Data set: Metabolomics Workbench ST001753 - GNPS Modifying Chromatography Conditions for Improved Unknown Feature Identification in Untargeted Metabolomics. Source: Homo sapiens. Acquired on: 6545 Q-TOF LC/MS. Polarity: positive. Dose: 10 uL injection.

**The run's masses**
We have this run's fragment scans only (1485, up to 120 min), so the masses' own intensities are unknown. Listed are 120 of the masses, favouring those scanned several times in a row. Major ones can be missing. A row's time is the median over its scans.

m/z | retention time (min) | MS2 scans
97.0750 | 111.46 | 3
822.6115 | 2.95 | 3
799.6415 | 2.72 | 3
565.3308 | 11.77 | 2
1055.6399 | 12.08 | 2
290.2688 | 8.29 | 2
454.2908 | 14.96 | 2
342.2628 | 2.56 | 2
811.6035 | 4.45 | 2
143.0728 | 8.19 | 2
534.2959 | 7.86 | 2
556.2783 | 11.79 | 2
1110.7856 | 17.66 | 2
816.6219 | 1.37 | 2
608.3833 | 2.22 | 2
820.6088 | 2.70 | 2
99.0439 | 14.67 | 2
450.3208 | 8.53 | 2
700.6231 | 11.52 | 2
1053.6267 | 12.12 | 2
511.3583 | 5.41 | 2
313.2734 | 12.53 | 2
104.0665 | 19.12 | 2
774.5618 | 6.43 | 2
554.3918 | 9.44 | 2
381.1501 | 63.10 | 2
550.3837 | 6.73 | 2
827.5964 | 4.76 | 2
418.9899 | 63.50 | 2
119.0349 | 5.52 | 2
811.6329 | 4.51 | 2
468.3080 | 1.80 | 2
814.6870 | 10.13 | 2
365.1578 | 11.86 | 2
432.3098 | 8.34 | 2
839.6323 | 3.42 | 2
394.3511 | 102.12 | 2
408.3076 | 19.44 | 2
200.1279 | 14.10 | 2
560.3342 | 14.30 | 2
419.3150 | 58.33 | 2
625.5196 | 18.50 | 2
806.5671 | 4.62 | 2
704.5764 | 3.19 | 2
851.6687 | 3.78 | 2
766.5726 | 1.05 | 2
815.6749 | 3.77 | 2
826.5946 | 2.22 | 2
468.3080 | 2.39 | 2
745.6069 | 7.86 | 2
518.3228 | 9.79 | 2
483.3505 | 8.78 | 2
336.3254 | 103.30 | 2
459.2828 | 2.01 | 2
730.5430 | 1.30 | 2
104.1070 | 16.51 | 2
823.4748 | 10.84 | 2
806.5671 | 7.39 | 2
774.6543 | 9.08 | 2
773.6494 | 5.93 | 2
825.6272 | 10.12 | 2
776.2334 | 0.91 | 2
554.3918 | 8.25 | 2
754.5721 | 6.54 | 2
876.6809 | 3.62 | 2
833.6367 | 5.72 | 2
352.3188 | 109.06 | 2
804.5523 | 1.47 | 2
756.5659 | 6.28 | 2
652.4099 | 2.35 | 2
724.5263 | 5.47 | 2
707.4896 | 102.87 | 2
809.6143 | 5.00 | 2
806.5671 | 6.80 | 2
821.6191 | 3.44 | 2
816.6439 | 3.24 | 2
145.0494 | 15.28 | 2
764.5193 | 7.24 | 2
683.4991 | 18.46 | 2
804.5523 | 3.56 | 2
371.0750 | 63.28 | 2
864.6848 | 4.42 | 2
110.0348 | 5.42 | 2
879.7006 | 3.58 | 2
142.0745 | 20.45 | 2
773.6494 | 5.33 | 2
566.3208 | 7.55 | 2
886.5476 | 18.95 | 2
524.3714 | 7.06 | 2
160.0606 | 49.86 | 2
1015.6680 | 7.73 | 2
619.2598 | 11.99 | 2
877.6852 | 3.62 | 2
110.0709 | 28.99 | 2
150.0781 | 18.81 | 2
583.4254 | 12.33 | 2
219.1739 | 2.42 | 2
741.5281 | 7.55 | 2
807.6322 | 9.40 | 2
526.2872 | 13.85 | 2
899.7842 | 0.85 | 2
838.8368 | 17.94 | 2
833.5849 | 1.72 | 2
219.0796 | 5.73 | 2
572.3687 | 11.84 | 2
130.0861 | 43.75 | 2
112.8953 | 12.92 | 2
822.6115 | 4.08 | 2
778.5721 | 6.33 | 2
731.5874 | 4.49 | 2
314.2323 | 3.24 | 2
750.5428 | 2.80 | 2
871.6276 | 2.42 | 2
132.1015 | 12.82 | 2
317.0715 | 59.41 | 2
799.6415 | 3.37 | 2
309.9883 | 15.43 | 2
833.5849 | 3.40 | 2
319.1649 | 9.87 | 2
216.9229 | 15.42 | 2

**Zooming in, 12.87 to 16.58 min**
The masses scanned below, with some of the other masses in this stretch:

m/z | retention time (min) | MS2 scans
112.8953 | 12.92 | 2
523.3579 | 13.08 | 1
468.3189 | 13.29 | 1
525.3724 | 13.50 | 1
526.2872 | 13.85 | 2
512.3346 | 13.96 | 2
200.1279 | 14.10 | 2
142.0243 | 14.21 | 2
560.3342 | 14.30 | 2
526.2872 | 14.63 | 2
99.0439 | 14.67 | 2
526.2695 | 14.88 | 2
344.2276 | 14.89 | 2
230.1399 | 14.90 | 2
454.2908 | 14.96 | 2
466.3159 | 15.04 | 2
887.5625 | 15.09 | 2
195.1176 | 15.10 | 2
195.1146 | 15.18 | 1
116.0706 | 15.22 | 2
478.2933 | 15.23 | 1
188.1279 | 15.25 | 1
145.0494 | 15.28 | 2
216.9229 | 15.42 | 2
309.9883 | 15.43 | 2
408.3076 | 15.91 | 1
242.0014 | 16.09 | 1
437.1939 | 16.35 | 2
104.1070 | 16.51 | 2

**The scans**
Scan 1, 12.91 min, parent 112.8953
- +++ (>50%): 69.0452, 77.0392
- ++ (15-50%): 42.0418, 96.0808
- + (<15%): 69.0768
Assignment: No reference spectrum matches. No confident formula.

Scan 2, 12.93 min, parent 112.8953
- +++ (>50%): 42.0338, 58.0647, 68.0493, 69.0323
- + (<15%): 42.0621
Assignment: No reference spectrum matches. No confident formula.

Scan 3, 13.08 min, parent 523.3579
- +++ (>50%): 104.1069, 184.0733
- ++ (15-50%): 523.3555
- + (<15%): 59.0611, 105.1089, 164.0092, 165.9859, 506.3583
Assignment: The ion is C26H53NO7P+. Estimated probability 0.98. Likely class: Glycerophospholipids. The selected precursor is its M+1 isotope peak.

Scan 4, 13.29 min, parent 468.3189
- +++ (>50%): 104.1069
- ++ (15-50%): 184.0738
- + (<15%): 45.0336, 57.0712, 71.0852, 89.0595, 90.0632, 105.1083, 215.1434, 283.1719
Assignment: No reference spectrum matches. No confident formula. By mass alone: 104.1069 C5H14NO+, 89.0595 C4H9O2+, 71.0852 C5H11+.

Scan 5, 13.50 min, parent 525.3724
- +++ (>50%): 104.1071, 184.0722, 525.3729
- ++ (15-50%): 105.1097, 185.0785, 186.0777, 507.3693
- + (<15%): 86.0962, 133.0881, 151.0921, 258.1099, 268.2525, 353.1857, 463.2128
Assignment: The ion is C26H55NO7P+. Estimated probability 0.97. Likely class: Glycerophospholipids. The selected precursor is its M+1 isotope peak.

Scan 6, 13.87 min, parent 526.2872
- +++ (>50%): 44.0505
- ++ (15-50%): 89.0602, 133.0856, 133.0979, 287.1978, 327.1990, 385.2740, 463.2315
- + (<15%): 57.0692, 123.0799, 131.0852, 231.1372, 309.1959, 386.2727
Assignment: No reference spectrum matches. No confident formula. By mass alone: 131.0852 C10H11+, 89.0602 C4H9O2+, 57.0692 C4H9+.

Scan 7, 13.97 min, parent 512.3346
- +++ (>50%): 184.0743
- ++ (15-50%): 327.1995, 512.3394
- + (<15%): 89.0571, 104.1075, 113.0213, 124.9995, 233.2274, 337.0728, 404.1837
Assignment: The ion is C24H51NO8P+. A better scan would help confirm this.

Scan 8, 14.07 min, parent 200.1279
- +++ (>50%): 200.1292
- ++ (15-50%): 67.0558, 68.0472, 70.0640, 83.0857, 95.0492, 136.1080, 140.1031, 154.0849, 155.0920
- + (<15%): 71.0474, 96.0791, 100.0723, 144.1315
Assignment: The ion is C10H18NO3+.

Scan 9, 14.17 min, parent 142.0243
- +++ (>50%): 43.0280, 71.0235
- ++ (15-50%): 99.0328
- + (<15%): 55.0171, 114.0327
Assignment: Tentative composition C4H4N3O3+. A better scan would help confirm this.

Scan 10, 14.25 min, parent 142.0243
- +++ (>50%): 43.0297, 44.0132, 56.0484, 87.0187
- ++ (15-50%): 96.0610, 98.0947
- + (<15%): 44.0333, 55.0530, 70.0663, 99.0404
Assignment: Tentative composition C4H4N3O3+. Estimated probability 0.84.
Fragment ions:
- 44.0132: CH2NO+ loss of C3H2N2O2
- 87.0187: C2H3N2O2+ loss of C2HNO

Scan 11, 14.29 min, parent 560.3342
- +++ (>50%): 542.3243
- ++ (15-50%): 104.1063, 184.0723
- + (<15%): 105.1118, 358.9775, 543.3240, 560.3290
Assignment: Likely the lipid LPC 20:4;O (C28H50NO8P, [M+H]+). Estimated probability 0.79.
Fragment ions:
- 104.1063: C5H14NO+
- 184.0723: C5H15NO4P+
- 542.3243: C28H49NO7P+ loss of H2O
- 560.3290: C28H51NO8P+ (precursor)

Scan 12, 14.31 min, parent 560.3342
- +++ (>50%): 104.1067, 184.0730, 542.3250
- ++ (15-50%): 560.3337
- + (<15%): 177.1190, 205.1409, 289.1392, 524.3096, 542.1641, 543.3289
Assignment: Likely the lipid LPC 20:4;O (C28H50NO8P, [M+H]+). Estimated probability 0.79.
Fragment ions:
- 104.1067: C5H14NO+
- 184.0730: C5H15NO4P+
- 289.1392: C10H26O7P+
- 542.3250: C28H49NO7P+ loss of H2O
- 560.3337: C28H51NO8P+ (precursor)

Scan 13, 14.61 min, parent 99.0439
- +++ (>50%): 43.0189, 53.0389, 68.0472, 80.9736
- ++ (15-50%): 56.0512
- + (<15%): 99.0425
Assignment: The ion is C5H7O2+. A better scan would help confirm this. Much of the strong signal is not assigned to this ion.

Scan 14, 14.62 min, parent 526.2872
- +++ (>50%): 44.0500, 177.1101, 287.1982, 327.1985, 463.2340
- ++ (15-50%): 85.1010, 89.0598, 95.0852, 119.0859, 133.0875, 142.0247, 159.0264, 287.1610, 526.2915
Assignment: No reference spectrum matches. No confident formula. By mass alone: 119.0859 C9H11+, 95.0852 C7H11+, 89.0598 C4H9O2+, 85.1010 C6H13+, 44.0500 C2H6N+.

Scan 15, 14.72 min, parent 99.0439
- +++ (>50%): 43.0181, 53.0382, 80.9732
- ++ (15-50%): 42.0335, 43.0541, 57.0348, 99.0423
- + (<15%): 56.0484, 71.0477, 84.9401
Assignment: Ion C5H7O2+, likely [M+H]+ of C5H6O2; structure open. Estimated probability 0.73.
Fragment ions:
- 43.0181: C2H3O+ loss of C3H4O
- 43.0541: C3H7+ loss of C2O2
- 53.0382: C4H5+ loss of CH2O2
Possible structures for C5H6O2 [M+H]+ (probability):
- 1,3-Cyclopentanedione, O=C1CCC(=O)C1 (0.15)
- Furfuryl alcohol, OCc1ccco1 (0.05)
- prop-2-ynyl acetate, C#CCOC(C)=O (0.04)
- pent-4-ynoic acid, C#CCCC(=O)O (0.04)
- other (0.72)

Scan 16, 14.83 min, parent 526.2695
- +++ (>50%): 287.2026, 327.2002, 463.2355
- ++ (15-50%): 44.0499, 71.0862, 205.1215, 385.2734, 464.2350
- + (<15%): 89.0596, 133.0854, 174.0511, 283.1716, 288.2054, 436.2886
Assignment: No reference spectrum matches. No confident formula. By mass alone: 89.0596 C4H9O2+, 71.0862 C5H11+, 44.0499 C2H6N+.

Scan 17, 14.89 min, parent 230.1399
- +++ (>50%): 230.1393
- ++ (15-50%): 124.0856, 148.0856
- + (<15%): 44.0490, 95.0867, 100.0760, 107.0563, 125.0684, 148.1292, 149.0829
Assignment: The ion is C12H16N5+. A better scan would help confirm this.

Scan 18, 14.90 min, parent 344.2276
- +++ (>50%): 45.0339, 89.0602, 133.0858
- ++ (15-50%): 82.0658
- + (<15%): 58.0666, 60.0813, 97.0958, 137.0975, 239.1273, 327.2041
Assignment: Likely heptaethylene glycol, OCCOCCOCCOCCOCCOCCOCCO or a close isomer (C14H30O8, [M+NH4]+). Estimated probability 0.86. Likely class: Organooxygen compounds.
Fragment ions:
- 45.0339: C2H5O+
- 89.0602: C4H9O2+
- 133.0858: C6H13O3+
Possible structures for C14H30O8 [M+NH4]+ (probability):
- heptaethylene glycol, OCCOCCOCCOCCOCCOCCOCCO (0.44)
- other (0.56)

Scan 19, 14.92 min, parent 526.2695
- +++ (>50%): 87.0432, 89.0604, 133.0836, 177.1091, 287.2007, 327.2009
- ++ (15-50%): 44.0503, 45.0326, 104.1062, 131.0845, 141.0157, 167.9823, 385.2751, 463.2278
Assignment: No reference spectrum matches. No confident formula. By mass alone: 131.0845 C10H11+, 104.1062 C5H14NO+, 89.0604 C4H9O2+, 87.0432 C4H7O2+, 45.0326 C2H5O+, 44.0503 C2H6N+.

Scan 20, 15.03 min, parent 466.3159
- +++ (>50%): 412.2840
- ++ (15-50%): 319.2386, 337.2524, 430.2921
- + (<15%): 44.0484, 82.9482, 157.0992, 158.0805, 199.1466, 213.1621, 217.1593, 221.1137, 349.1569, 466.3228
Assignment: Likely glycocholic acid, CC(CCC(=O)NCC(=O)O)C1CCC2C3C(O)CC4CC(O)CCC4(C)C3CC(O)C12C or a close isomer (C26H43NO6, [M+H]+). Estimated probability 0.89. Likely class: Steroids and steroid derivatives.
Fragment ions:
- 158.0805: C7H12NO3+
- 217.1593: C15H21O+
- 337.2524: C24H33O+
- 412.2840: C26H38NO3+ loss of 3 H2O
Possible structures for C26H43NO6 [M+H]+ (probability):
- glycocholic acid, CC(CCC(=O)NCC(=O)O)C1CCC2C3C(O)CC4CC(O)CCC4(C)C3CC(O)C12C (0.22)
- CC(CCC(=O)NCC(=O)O)C1CCC2C3(O)CCC4CC(O)CCC4(C)C3CC(O)C12C (0.11)
- glycohyocholic acid, CC(CCC(=O)NCC(=O)O)C1CCC2C3C(O)C(O)C4CC(O)CCC4(C)C3CCC12C (0.09)
- CC(CCC(=O)NCC(=O)O)C1CCC2C3CC(O)C4C(O)CCCC4(C)C3CC(O)C12C (0.08)
- CC(CCC(=O)NCC(=O)O)C1CCC2C3CC(O)C4(O)CC(O)CCC4(C)C3CCC12C (0.06)
- other (0.44)

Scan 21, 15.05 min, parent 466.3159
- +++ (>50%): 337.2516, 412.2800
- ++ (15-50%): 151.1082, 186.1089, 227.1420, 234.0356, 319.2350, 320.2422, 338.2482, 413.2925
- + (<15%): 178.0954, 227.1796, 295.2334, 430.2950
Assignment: Ion C26H44NO6+, likely [M+H]+ of C26H43NO6; structure open. Estimated probability 0.82. Likely class: Steroids and steroid derivatives.
Fragment ions:
- 227.1420: C16H19O+
- 227.1796: C17H23+
- 320.2422: C16H34NO5+
- 337.2516: C24H33O+
- 338.2482: C23H32NO+
- 412.2800: C23H40O6+•
- 413.2925: C26H39NO3+•
- 430.2950: C26H40NO4+ loss of 2 H2O
Possible structures for C26H43NO6 [M+H]+ (probability):
- CC(CCC(=O)NCC(=O)O)C1CCC2C3(O)CCC4CC(O)CCC4(C)C3CC(O)C12C (0.05)
- CC(CCC(=O)NCC(=O)O)C1CCC2C3CC(O)C4C(O)CCCC4(C)C3CC(O)C12C (0.04)
- CC(CCC(=O)NCC(=O)O)C1CCC2C3CC(O)C4CC(O)CCC4(C)C3CC(O)C12C (0.03)
- other (0.88)

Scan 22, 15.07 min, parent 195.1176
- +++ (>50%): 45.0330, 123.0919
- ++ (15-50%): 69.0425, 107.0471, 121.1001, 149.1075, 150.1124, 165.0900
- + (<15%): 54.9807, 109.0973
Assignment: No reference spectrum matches. No confident formula. By mass alone: 45.0330 C2H5O+.

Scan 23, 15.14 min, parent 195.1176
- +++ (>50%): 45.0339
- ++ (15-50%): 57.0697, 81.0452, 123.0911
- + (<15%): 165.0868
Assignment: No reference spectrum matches. No confident formula. By mass alone: 57.0697 C4H9+, 45.0339 C2H5O+.

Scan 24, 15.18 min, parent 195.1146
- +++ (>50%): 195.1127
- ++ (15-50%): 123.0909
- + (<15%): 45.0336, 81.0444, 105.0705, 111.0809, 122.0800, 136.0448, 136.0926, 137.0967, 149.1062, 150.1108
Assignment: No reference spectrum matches. No confident formula. By mass alone: 137.0967 C9H13O+, 111.0809 C7H11O+, 105.0705 C8H9+, 45.0336 C2H5O+.

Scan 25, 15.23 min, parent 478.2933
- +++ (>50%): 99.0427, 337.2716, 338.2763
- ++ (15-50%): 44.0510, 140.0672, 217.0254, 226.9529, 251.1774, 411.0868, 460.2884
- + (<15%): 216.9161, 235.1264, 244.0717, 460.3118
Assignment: Fragments are those of a lysophosphatidylethanolamine. Mass fits LPE 18:2, C23H44NO7P, as [M+H]+. The chain is known only by its carbons and double bonds.
Fragment ions:
- 217.0254: C8H10O5P+
- 244.0717: C10H15NO4P+
- 251.1774: C12H28O3P+
- 337.2716: C21H37O3+

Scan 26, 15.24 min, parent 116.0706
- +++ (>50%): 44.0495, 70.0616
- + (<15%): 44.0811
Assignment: The ion is C5H10NO2+. A better scan would help confirm this. Estimated probability 0.98.
Fragment ions:
- 44.0495: C2H6N+ loss of C3H4O2

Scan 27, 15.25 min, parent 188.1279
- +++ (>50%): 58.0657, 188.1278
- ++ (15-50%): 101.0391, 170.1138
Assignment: Ion C9H18NO3+, likely [M+H]+ of C9H17NO3; structure open. Estimated probability 0.89.
Fragment ions:
- 58.0657: C3H8N+
- 101.0391: C8H5+
- 188.1278: C9H18NO3+ (precursor)

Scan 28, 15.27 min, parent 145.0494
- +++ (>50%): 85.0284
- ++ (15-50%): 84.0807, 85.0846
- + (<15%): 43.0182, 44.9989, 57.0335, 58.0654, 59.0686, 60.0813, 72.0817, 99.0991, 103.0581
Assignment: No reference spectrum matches. No confident formula. Precursor loses C2H4O2 to 85.0284. By mass alone: 85.0284 C4H5O2+, 57.0335 C3H5O+, 43.0182 C2H3O+.

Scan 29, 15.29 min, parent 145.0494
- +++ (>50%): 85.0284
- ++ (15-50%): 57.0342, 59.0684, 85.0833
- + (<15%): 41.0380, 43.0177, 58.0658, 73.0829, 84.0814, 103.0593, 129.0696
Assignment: The ion is C6H9O4+. Estimated probability 0.95.
Fragment ions:
- 41.0380: C3H5+
- 43.0177: C2H3O+
- 57.0342: C3H5O+ loss of C3H4O3
- 85.0284: C4H5O2+ loss of C2H4O2

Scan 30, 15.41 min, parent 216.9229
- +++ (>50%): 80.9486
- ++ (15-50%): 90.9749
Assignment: Reads as inorganic or metal-containing ion. Estimated probability 0.65.

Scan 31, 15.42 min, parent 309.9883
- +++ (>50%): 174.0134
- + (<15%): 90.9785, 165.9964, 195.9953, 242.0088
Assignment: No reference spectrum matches. Ranked ion formulas (unconfirmed): C7H9N3O7PS+ 0.25.

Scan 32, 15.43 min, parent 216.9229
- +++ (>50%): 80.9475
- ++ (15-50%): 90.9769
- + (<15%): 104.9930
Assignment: Reads as inorganic or metal-containing ion. Estimated probability 0.65.

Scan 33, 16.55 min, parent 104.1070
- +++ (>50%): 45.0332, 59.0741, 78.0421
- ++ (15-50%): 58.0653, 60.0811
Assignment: The ion is C5H14NO+.

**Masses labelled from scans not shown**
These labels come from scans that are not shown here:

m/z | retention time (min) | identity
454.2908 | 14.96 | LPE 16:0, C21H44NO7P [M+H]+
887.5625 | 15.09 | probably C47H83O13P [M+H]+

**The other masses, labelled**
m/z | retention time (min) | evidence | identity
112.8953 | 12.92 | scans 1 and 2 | unassigned
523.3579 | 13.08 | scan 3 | perhaps an isotope peak of C26H53NO7P+
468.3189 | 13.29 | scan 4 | unassigned
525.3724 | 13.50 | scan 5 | perhaps an isotope peak of C26H55NO7P+
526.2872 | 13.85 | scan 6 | unassigned
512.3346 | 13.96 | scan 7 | probably C24H51NO8P+
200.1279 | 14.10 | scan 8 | probably C10H18NO3+
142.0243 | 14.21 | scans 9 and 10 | tentatively C4H4N3O3+
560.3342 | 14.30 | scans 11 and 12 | likely LPC 20:4;O, C28H50NO8P [M+H]+
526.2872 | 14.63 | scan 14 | unassigned
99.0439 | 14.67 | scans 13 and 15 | probably C5H6O2 [M+H]+
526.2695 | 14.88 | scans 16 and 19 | unassigned
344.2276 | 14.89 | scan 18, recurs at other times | likely heptaethylene glycol or an isomer, C14H30O8 [M+NH4]+, usually a lab contaminant (perhaps background, or a peak's tail)
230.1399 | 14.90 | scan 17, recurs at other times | probably C12H16N5+ (perhaps background, or a peak's tail)
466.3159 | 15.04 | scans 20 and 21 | likely glycocholic acid or an isomer, C26H43NO6 [M+H]+
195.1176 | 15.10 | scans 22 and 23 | unassigned
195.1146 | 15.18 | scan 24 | unassigned
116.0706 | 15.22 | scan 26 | probably C5H10NO2+
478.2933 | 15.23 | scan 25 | LPE 18:2, C23H44NO7P [M+H]+
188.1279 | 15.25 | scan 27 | probably C9H17NO3 [M+H]+
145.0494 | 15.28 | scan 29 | C6H9O4+
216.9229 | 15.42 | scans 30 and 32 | probably an inorganic or metal-containing ion
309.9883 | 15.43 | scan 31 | unassigned
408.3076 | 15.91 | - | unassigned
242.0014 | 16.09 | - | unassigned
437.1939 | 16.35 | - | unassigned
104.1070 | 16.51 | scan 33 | probably C5H14NO+